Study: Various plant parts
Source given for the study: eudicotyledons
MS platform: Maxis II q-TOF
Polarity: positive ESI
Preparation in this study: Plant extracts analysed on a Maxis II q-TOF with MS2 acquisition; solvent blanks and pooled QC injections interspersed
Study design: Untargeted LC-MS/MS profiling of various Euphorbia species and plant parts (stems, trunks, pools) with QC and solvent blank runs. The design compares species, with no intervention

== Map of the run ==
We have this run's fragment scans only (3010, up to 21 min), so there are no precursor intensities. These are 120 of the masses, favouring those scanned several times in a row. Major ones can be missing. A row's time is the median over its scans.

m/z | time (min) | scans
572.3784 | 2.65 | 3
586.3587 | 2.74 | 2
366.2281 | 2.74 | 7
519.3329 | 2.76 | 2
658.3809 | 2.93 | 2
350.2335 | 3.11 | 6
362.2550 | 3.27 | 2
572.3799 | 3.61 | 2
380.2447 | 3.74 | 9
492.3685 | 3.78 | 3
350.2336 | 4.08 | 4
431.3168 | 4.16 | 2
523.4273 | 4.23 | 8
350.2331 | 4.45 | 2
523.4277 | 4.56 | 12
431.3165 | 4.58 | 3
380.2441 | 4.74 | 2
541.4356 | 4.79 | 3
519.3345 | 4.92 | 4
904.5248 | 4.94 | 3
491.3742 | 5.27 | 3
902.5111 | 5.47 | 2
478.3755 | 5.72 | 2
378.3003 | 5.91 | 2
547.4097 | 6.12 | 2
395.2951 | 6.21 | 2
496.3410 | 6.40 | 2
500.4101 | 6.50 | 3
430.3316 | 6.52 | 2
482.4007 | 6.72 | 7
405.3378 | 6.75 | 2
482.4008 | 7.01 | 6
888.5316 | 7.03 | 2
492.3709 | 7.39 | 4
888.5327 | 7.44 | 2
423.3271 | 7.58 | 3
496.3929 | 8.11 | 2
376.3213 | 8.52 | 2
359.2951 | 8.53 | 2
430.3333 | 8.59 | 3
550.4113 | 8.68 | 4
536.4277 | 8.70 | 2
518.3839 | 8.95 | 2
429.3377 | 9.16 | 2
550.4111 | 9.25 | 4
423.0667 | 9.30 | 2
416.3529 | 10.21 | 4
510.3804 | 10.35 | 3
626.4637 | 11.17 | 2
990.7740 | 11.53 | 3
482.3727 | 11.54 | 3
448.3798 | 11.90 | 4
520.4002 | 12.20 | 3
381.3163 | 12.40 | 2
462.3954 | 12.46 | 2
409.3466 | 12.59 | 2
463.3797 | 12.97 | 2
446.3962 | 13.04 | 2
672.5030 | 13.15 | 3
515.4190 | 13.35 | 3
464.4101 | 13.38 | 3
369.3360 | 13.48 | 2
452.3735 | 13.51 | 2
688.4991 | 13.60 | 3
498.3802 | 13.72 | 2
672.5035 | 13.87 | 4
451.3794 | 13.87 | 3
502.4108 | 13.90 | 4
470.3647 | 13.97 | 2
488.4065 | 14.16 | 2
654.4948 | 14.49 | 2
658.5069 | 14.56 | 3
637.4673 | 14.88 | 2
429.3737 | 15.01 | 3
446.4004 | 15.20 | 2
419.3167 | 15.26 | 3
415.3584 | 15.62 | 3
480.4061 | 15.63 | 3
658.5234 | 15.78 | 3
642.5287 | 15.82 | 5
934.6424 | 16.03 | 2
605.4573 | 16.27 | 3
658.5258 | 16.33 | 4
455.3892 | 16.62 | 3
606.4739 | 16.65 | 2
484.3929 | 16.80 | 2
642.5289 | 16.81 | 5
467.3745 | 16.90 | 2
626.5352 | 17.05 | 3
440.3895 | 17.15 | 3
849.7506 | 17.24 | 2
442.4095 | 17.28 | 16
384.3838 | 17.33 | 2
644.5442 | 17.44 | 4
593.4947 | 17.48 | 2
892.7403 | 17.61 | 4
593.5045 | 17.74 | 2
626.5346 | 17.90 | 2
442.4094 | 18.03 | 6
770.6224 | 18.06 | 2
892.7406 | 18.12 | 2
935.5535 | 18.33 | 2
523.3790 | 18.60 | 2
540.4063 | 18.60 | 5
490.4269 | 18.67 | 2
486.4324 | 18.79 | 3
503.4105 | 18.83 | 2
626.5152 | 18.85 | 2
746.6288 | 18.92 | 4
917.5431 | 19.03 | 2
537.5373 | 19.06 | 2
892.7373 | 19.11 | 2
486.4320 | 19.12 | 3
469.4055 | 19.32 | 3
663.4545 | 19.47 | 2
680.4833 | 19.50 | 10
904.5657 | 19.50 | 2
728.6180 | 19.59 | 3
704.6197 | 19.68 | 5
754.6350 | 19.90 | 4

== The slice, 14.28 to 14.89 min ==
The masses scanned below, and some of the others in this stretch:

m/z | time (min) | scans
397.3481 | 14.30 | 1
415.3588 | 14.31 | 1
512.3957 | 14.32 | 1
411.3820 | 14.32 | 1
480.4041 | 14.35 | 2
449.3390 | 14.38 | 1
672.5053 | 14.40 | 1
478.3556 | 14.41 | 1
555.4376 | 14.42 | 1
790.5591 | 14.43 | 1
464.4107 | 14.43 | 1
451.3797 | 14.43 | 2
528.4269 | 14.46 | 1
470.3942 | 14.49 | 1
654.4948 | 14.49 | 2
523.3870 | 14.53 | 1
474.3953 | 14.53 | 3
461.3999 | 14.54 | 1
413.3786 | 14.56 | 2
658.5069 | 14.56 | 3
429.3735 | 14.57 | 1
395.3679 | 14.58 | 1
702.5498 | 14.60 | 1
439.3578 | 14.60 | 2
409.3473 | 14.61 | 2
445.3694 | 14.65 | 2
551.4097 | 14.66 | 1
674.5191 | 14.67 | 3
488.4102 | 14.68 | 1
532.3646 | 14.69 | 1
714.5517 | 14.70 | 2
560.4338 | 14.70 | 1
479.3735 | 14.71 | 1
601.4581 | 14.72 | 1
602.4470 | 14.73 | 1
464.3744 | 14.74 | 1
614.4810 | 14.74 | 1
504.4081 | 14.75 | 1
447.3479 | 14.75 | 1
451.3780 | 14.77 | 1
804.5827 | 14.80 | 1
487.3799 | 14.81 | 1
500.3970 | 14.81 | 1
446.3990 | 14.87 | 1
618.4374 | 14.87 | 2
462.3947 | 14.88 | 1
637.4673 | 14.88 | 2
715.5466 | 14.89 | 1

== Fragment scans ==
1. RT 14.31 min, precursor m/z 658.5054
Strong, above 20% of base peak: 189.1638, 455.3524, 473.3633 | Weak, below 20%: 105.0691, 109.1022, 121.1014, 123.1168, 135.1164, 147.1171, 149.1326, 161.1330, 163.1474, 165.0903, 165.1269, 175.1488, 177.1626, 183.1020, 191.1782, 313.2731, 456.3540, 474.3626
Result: Assigned product ions: 473.3633 C30H49O4+, 455.3524 C30H47O3+, 189.1638 C14H21+. Likely formula C40H64O6 ([M+NH4]+, ion C40H68NO6+). Estimated probability 0.84. Likely class: Prenol lipids.

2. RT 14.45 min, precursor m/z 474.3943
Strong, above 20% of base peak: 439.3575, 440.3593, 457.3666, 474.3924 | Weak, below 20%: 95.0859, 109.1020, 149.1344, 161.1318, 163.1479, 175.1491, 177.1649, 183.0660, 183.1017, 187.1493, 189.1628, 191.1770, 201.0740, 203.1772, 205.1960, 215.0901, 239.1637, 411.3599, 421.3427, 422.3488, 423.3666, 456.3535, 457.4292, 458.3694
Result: Peaks explained: 457.3666 C30H49O3+, 439.3575 C30H47O2+. Likely formula C30H48O3 ([M+NH4]+, ion C30H52NO3+). Estimated probability 0.96.

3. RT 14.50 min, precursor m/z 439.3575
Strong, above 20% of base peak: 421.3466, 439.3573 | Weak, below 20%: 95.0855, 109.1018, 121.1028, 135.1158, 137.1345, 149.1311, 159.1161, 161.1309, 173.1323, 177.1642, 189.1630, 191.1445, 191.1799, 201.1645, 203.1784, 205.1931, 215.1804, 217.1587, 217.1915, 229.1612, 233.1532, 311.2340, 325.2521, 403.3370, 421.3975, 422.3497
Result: Composition C30H47O2+; not identified further. Estimated probability 1.00. Likely class: Prenol lipids.

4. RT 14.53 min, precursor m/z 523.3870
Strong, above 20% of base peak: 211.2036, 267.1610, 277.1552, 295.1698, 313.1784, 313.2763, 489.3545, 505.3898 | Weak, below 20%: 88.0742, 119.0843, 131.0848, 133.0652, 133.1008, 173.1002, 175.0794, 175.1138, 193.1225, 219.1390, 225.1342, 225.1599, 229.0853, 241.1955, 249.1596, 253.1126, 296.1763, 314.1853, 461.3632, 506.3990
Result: By mass alone: 131.0848 C10H11+.

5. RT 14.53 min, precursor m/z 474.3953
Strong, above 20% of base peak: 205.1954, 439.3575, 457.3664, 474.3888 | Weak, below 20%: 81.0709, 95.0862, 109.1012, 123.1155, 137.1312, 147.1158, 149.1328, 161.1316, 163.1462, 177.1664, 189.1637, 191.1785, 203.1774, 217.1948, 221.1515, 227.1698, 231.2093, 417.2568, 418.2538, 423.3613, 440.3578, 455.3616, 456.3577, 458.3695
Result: Composition C30H52NO3+; not identified further. Estimated probability 1.00.

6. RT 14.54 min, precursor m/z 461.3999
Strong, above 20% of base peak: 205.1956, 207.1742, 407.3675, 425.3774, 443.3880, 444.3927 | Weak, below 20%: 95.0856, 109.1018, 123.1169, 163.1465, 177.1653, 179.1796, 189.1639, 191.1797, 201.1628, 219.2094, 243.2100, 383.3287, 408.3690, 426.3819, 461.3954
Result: Likely formula C30H52O3 ([M+H]+, ion C30H53O3+). Estimated probability 0.96.

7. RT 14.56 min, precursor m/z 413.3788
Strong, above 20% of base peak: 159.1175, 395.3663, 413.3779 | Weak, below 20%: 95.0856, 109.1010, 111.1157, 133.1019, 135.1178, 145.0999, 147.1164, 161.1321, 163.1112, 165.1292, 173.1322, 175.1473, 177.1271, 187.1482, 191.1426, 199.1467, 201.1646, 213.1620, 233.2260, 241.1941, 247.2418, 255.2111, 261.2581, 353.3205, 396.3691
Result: Peaks explained: 395.3663 C29H47+, 177.1271 C12H17O+, 159.1175 C12H15+. Composition C29H49O+; not identified further. Estimated probability 0.99. Likely class: Steroids and steroid derivatives.

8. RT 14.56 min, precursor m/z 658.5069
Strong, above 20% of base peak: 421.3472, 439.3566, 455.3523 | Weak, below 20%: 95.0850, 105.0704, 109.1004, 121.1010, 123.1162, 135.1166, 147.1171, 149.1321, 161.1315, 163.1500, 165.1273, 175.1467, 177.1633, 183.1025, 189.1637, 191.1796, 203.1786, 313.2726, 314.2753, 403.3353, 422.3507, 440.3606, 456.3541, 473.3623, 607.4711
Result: Likely formula C40H64O6 ([M+NH4]+, ion C40H68NO6+). Estimated probability 0.82. Likely class: Prenol lipids.

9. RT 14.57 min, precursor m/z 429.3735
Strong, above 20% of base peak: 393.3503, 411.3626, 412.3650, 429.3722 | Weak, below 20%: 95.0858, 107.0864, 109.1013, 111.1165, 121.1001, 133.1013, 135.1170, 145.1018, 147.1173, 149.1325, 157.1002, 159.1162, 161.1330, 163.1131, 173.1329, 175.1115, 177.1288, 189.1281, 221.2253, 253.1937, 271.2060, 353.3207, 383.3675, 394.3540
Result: Likely formula C29H48O2 ([M+H]+, ion C29H49O2+). Estimated probability 0.81.
Possible structures for C29H48O2 [M+H]+ (probability):
- CCC(CCC(C)C1CCC2C3C(=O)C=C4CC(O)CCC4(C)C3CCC12C)C(C)C 11%
- CCC(CCC(C)C1CCC2C3C(C=O)=C4CC(O)CCC4(C)C3CCC12C)C(C)C 8%
- Stigmastane-3,6-dione, CCC(CCC(C)C1CCC2C3CC(=O)C4CC(=O)CCC4(C)C3CCC12C)C(C)C 4%
- not listed 77%

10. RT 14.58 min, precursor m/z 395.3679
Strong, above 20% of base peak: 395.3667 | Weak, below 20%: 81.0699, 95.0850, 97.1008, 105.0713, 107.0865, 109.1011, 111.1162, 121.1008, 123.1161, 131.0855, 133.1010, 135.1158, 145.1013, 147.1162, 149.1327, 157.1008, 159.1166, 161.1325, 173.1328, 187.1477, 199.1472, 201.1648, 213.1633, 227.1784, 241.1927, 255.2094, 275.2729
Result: Tentative composition C29H47+. Estimated probability 0.88. Likely class: Steroids and steroid derivatives.
Possible structures (probability):
- Ikshusterol, CCC(CCC(C)C1CCC2C3C(O)C=C4CC(O)CCC4(C)C3CCC12C)C(C)C as [M+H-2H2O]+ 19%
- Stigmast-4-ene-3,6-diol, CCC(CCC(C)C1CCC2C3CC(O)C4=CC(O)CCC4(C)C3CCC12C)C(C)C as [M+H-2H2O]+ 4%
- CCC(CCC(C)C1CCC2C3C=CC4=CC=CCC4(C)C3CCC12C)C(C)C as [M+H]+ 4%
- not listed 73%

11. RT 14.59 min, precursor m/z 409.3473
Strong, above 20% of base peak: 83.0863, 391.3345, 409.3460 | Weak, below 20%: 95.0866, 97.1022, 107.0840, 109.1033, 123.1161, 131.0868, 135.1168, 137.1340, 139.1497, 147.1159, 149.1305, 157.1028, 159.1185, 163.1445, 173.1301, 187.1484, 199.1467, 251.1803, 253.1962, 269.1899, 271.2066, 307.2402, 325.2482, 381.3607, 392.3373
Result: Tentative composition C29H45O+. Possibly formed in the source.

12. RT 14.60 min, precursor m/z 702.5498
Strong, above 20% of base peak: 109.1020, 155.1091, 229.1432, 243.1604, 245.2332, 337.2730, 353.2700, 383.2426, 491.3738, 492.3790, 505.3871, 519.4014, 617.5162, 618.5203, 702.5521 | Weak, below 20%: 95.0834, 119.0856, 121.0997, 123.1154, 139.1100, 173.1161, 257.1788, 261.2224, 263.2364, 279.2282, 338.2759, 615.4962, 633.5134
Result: Tentative composition C39H76NO9+.

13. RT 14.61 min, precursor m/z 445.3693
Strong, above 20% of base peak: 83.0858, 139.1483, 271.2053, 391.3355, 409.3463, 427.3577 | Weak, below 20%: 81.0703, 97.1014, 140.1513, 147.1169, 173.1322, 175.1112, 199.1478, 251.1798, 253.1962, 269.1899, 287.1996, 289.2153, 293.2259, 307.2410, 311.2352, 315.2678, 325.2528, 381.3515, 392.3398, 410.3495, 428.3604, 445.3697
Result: Assigned product ions: 409.3463 C29H45O+, 139.1483 C10H19+. Composition C29H49O3+; not identified further. Estimated probability 0.97. Likely class: Steroids and steroid derivatives.

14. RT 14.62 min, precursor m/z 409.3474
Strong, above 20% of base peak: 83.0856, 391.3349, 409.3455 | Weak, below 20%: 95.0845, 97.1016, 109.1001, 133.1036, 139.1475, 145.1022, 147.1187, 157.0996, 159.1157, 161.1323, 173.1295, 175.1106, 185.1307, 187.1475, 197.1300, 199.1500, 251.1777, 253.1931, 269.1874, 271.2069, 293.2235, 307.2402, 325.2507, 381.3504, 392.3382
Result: Tentative composition C29H45O+. Possibly formed in the source. Estimated probability 0.73.

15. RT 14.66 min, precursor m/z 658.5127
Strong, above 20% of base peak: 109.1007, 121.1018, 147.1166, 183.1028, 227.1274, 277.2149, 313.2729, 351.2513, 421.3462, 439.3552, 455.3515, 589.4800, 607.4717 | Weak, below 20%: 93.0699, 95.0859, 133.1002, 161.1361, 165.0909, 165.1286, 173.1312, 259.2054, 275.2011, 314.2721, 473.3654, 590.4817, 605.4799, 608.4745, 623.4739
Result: Losses from the precursor: H2O + NH3 to 623.4739. By mass alone: 109.1007 C8H13+, 95.0859 C7H11+, 93.0699 C7H9+.

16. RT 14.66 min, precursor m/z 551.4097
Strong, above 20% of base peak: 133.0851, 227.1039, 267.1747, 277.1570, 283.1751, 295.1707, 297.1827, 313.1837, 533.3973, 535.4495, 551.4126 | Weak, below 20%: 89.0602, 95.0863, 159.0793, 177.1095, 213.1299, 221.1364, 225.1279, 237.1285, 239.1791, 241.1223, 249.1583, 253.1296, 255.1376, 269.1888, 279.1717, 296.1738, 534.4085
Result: Assigned product ions: 533.3973 C36H53O3+, 295.1707 C20H23O2+, 267.1747 C19H23O+. Tentative composition C36H55O4+. Estimated probability 0.85.

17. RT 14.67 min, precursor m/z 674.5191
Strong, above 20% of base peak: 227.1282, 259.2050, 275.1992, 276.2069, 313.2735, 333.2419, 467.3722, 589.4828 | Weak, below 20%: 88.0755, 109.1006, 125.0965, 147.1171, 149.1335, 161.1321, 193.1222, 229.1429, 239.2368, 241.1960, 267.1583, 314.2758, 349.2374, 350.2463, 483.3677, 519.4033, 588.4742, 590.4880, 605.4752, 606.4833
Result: Formula candidates: C37H72NO9+ 0.36. By mass alone: 125.0965 C8H13O+, 109.1006 C8H13+, 88.0755 C4H10NO+.

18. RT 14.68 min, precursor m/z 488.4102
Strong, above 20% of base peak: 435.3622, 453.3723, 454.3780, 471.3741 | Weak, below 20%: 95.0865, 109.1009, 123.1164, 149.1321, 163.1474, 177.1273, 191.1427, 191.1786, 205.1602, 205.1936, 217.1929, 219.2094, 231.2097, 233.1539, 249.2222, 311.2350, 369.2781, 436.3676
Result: Likely formula C31H50O3 ([M+NH4]+, ion C31H54NO3+). Estimated probability 0.98.

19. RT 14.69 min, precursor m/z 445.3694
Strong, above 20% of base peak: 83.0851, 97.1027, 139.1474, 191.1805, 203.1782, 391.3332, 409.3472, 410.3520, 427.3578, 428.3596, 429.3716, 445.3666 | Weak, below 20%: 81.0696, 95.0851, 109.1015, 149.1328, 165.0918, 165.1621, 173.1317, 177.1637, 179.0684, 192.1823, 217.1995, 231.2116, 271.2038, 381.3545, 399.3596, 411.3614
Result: Tentative composition C29H49O3+. Estimated probability 0.89. Likely class: Steroids and steroid derivatives.

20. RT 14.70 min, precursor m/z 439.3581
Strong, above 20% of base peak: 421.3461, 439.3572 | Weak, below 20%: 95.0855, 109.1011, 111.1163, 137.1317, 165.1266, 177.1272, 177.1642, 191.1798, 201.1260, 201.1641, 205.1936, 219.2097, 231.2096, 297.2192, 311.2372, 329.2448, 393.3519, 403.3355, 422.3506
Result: Composition C30H47O2+; not identified further. Estimated probability 0.99.

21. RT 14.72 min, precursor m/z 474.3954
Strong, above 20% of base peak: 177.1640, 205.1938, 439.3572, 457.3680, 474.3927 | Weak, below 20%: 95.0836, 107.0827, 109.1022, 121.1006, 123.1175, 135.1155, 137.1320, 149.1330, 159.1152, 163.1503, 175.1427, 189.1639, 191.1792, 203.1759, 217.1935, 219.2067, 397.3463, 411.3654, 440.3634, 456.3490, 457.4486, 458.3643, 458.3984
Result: Likely formula C30H48O3 ([M+NH4]+, ion C30H52NO3+). Estimated probability 0.95.

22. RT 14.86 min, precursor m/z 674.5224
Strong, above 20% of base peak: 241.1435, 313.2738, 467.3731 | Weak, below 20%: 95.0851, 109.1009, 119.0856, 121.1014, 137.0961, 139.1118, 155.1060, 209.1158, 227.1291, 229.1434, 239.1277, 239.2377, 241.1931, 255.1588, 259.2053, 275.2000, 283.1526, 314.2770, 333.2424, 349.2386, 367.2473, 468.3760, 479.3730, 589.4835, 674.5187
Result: By mass alone: 139.1118 C9H15O+, 137.0961 C9H13O+, 119.0856 C9H11+, 109.1009 C8H13+, 95.0851 C7H11+.

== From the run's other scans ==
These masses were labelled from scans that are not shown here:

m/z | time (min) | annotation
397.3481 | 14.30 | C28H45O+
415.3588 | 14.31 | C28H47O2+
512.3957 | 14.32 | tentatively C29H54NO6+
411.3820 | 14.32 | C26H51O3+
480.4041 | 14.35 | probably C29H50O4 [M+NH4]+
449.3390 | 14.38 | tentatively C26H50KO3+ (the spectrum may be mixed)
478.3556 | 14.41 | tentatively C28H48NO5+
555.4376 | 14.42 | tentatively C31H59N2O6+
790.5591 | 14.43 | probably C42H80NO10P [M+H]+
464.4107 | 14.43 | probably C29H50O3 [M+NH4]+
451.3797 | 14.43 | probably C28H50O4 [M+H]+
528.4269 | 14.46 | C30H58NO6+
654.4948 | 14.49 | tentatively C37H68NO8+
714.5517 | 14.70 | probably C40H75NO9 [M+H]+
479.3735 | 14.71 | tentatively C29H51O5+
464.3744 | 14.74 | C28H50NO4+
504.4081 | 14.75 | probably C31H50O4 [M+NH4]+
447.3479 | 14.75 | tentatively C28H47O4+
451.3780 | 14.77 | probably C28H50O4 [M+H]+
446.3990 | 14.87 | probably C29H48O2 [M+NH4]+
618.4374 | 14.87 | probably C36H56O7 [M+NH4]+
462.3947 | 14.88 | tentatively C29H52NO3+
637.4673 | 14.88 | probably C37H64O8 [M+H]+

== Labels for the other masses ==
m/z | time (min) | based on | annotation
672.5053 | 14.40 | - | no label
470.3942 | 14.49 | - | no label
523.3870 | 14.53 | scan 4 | no label
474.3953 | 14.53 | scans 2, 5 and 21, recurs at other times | probably C30H48O3 [M+NH4]+ (perhaps background, or a peak's tail)
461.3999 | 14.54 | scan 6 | probably C30H52O3 [M+H]+
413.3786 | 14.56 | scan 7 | C29H49O+
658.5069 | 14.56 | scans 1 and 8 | probably C40H64O6 [M+NH4]+
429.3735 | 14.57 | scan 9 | probably C29H48O2 [M+H]+
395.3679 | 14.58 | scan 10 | tentatively C29H47+
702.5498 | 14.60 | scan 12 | tentatively C39H76NO9+
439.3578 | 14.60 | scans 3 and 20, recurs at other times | C30H47O2+ (perhaps background, or a peak's tail)
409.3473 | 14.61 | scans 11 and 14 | tentatively C29H45O+
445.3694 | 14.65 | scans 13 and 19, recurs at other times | C29H49O3+ (perhaps background, or a peak's tail)
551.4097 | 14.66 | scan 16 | tentatively C36H55O4+
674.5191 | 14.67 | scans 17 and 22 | no label
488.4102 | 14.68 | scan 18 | probably C31H50O3 [M+NH4]+
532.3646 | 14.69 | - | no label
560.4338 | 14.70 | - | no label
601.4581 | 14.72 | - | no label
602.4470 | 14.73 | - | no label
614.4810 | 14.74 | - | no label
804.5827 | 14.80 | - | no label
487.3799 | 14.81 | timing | probably [M+H]+ of the molecule that gives 504.4081 (C31H50O4)
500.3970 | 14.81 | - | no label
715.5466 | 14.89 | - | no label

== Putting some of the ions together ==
- At 14.75 min, 2 masses probably come from one molecule, C31H50O4: 504.4081 [M+NH4]+ and 487.3799 [M+H]+.